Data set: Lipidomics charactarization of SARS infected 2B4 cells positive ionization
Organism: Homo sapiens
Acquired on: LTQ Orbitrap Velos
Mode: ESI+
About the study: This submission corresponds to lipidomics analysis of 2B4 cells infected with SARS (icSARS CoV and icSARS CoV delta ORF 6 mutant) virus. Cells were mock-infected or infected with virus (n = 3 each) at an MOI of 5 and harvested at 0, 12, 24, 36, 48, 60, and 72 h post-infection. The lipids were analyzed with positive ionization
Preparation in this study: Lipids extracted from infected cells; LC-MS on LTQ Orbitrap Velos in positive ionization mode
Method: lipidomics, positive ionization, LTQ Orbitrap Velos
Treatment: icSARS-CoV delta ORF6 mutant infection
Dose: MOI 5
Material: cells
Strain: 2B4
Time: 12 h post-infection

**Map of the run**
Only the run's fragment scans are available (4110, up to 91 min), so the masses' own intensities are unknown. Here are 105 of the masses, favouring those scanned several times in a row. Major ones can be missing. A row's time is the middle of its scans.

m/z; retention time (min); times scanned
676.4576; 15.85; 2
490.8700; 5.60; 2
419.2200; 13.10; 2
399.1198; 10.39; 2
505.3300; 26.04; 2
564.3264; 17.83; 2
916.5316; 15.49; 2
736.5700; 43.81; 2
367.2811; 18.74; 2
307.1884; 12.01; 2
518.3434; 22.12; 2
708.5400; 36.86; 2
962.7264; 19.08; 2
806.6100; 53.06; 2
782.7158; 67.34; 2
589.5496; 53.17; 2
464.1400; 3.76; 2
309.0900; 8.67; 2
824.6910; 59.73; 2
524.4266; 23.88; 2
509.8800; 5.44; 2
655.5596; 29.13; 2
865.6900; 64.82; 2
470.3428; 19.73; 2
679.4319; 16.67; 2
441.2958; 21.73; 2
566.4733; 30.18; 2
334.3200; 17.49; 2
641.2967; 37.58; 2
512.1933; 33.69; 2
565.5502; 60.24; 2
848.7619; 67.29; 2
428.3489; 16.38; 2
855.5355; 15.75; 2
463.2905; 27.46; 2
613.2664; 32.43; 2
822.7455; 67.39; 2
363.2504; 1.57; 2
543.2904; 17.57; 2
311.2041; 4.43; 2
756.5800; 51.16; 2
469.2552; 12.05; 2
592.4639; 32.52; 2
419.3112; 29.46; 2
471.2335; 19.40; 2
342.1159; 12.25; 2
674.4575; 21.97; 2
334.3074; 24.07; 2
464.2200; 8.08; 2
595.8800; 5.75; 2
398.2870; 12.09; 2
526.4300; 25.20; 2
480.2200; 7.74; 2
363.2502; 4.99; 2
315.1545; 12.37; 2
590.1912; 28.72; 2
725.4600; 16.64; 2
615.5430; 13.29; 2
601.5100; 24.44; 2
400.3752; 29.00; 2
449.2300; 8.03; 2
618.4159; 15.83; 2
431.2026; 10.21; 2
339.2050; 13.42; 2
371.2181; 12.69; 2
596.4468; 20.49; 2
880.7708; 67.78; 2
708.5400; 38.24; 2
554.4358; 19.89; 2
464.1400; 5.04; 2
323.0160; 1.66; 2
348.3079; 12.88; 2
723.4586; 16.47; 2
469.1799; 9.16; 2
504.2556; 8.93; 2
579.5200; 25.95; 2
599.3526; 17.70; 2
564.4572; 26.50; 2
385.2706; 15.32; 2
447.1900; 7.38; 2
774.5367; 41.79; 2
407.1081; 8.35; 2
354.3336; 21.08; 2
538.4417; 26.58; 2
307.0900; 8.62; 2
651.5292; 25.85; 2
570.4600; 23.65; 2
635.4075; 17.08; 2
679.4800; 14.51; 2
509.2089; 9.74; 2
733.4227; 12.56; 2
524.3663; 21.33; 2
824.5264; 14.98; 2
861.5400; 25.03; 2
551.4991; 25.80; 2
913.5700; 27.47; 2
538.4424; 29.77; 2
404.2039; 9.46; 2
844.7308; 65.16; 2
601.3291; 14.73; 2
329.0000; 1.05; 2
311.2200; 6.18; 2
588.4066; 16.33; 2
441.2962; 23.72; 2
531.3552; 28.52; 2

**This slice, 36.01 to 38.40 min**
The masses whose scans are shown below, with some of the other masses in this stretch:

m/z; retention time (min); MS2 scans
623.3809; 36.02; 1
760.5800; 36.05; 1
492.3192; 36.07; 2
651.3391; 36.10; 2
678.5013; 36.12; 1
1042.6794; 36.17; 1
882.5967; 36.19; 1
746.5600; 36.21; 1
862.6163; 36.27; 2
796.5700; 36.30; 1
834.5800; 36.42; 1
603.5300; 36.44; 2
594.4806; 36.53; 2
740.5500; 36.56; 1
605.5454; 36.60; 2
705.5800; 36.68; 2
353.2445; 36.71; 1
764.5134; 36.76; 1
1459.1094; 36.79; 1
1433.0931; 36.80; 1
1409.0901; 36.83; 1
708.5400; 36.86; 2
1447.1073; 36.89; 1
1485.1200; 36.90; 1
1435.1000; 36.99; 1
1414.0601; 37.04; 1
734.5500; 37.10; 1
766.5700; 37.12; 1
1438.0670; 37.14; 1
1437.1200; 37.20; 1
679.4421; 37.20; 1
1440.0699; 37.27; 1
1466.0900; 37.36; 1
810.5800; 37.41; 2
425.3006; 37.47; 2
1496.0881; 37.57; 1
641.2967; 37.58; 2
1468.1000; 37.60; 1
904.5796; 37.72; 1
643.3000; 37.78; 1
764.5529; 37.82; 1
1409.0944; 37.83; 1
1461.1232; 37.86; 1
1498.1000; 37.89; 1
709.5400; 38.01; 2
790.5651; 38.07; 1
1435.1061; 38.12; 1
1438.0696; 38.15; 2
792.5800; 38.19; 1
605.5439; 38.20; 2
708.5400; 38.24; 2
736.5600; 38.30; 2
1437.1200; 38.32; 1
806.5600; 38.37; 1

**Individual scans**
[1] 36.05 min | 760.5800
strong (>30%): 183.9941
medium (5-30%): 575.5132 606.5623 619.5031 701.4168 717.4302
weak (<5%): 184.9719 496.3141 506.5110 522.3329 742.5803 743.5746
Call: Likely formula C42H82NO8P ([M+H]+, ion C42H83NO8P+). Class: Glycerophospholipids. A better scan would help confirm this.
Ranked candidates for C42H82NO8P [M+H]+:
- PE-NMe(18:1(11Z)/18:0), CCCCCCC=CCCCCCCCCCC(=O)OCC(COP(=O)(O)OCCNC)OC(=O)CCCCCCCCCCCCCCCCC 5%
- CCCCCCC=CCCCCCCCCCCCC(=O)OC(COC(=O)CCCCCCCCCCCCCCC)COP(=O)(O)OCCNC 5%
- PE-NMe(20:1(11Z)/16:0), CCCCCCCCC=CCCCCCCCCCC(=O)OCC(COP(=O)(O)OCCNC)OC(=O)CCCCCCCCCCCCCCC 4%
- something else 86%

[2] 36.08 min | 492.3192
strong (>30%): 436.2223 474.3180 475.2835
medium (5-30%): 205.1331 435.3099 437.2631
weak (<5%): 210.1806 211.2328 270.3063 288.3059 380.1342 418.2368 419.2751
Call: Tentative composition C28H47NO4P+. Another ion of the same compound would help confirm this.

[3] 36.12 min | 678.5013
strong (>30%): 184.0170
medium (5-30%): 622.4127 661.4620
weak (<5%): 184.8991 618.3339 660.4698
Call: The ion is C36H73NO8P+. A better scan would help confirm this.

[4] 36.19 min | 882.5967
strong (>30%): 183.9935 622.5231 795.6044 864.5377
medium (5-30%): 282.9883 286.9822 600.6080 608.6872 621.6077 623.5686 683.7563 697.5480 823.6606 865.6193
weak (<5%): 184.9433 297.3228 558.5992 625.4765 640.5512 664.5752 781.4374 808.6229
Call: Tentative composition C52H85NO8P+. A better scan would help confirm this.

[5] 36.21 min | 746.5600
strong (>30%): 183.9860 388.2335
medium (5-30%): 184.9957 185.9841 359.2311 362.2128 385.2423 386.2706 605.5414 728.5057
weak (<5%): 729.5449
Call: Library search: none. Formula candidates: C39H82NNaO8P+, score 0.10. Losses from the precursor: C2H8NO4P to 605.5414.

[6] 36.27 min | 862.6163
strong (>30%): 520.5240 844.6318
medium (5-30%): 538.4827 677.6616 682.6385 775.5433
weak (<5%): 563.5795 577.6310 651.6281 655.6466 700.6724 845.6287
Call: Tentative composition C46H88NO13+. A better scan would help confirm this. Some main peaks are unassigned, so the spectrum may be mixed.

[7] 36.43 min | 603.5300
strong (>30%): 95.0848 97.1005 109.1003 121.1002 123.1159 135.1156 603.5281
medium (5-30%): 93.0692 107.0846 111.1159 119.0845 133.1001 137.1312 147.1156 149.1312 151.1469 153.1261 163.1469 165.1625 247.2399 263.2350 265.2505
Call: Likely formula C39H72O5 ([M+H-H2O]+, ion C39H71O4+). Class: Glycerolipids.

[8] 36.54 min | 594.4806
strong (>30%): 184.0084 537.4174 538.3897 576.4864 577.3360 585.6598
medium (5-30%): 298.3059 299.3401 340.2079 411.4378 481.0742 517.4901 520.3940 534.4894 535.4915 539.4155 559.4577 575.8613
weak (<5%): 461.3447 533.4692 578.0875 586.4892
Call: The ion is C32H69NO6P+. A better scan would help confirm this.

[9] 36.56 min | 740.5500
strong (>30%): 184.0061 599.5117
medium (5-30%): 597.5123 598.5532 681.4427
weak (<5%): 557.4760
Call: Fragments: 599.5117 C36H72O4P+, 598.5532 C40H72NO2+. Tentative composition C42H79NO7P+.

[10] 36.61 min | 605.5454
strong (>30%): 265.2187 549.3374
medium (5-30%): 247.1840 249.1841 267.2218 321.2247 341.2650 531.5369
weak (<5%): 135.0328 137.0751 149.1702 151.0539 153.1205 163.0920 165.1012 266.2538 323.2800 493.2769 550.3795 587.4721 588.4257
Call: The ion is C39H73O4+. A better scan would help confirm this.

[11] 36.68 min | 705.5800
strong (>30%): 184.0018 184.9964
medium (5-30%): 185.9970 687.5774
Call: Tentative composition C39H82N2O6P+. A better scan would help confirm this.

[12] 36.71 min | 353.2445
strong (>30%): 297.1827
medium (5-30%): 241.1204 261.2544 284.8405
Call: Assigned product ions: 297.1827 C20H25O2+, 241.1204 C16H17O2+. The ion is C24H33O2+.

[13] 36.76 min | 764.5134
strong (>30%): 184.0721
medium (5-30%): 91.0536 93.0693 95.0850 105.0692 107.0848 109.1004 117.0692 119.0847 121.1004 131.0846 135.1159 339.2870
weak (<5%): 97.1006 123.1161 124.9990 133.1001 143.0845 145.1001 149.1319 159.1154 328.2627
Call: Fragments: 339.2870 C21H39O3+, 184.0721 C5H15NO4P+, 131.0846 C10H11+, 95.0850 C7H11+, 93.0693 C7H9+, 91.0536 C7H7+. The ion is C43H75NO8P+. Class: Glycerophospholipids.

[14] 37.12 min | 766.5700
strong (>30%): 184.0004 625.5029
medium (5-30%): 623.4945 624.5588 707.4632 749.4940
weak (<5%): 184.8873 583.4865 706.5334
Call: Tentative composition C44H81NO7P+. A better scan would help confirm this.

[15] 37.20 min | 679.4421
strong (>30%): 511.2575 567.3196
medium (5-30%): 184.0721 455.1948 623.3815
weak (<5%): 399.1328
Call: Likely formula C42H63O5P ([M+H]+, ion C42H64O5P+). Class: Organic phosphoric acids and derivatives.

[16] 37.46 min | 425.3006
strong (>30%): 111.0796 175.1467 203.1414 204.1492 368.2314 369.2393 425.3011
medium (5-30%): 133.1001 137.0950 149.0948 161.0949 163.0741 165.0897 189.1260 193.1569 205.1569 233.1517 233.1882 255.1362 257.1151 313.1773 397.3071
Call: Fragments: 369.2393 C24H33O3+, 257.1151 C16H17O3+, 203.1414 C14H19O+, 175.1467 C13H19+, 165.0897 C10H13O2+, 111.0796 C7H11O+. Level 4: C28H41O3+.

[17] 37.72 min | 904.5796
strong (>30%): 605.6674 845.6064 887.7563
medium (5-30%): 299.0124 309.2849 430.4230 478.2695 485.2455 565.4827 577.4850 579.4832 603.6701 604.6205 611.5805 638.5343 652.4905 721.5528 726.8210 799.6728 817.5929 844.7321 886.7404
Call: Tentative composition C47H87NO13P+. A better scan would help confirm this. Some main peaks are unassigned, so the spectrum may be mixed.

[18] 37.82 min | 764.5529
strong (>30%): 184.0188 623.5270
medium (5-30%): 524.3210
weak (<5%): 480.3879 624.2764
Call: Tentative composition C44H79NO7P+. A better scan would help confirm this. Some main peaks are unassigned, so the spectrum may be mixed.

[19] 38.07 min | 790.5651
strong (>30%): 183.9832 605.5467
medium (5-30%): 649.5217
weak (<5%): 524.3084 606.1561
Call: A weak lead: PC O-36:4, C44H82NO7P, [M+Na]+.

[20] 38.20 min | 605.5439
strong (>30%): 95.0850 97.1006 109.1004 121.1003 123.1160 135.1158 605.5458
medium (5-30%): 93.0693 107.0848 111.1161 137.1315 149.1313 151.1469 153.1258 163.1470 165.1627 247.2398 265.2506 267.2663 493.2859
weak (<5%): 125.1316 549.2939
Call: Fragments: 135.1158 C10H15+, 123.1160 C9H15+, 121.1003 C9H13+, 109.1004 C8H13+, 97.1006 C7H13+, 95.0850 C7H11+. Likely formula C39H74O5 ([M+H-H2O]+, ion C39H73O4+). Class: Glycerolipids.

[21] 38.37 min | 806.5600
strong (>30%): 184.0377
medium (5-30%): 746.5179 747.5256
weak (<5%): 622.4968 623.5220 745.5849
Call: Likely formula C46H80NO8P ([M+H]+, ion C46H81NO8P+). A better scan would help confirm this.

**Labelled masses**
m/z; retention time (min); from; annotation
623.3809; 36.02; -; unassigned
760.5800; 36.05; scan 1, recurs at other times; probably C42H82NO8P [M+H]+ (perhaps background, or a peak's tail)
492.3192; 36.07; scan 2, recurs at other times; tentatively C28H47NO4P+ (perhaps background, or a peak's tail)
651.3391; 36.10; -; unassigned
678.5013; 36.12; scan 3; probably C36H73NO8P+
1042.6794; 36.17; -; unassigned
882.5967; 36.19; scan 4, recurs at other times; tentatively C52H85NO8P+ (perhaps background, or a peak's tail)
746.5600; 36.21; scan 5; unassigned
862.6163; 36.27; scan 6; tentatively C46H88NO13+ (the spectrum may be mixed)
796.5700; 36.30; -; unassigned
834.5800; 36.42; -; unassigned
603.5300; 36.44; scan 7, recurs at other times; probably C39H72O5 [M+H-H2O]+ (perhaps background, or a peak's tail)
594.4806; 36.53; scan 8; probably C32H69NO6P+
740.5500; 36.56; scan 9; tentatively C42H79NO7P+
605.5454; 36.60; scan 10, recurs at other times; probably C39H73O4+ (perhaps background, or a peak's tail)
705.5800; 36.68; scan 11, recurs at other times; tentatively C39H82N2O6P+ (perhaps background, or a peak's tail)
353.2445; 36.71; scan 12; C24H33O2+
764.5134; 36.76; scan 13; C43H75NO8P+
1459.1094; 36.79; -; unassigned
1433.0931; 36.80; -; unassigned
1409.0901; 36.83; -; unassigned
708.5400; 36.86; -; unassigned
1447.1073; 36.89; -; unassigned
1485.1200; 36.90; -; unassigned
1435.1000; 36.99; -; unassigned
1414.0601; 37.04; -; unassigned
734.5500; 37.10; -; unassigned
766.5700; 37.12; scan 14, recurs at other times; tentatively C44H81NO7P+ (perhaps background, or a peak's tail)
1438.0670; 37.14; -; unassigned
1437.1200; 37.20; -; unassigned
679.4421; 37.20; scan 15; probably C42H63O5P [M+H]+
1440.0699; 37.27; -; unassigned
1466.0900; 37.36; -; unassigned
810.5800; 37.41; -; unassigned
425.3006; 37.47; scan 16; C28H41O3+
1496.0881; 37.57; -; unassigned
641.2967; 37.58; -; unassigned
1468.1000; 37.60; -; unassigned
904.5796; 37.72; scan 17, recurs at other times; tentatively C47H87NO13P+ (the spectrum may be mixed) (perhaps background, or a peak's tail)
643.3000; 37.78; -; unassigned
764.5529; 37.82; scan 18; tentatively C44H79NO7P+ (the spectrum may be mixed)
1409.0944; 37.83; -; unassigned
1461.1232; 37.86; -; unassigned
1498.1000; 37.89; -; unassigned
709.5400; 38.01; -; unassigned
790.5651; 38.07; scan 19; tentatively PC O-36:4, C44H82NO7P [M+Na]+
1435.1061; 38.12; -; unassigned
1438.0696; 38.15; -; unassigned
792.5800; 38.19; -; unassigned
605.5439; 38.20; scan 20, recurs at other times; probably C39H74O5 [M+H-H2O]+ (perhaps background, or a peak's tail)
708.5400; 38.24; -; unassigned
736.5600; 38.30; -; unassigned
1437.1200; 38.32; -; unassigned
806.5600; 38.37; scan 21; probably C46H80NO8P [M+H]+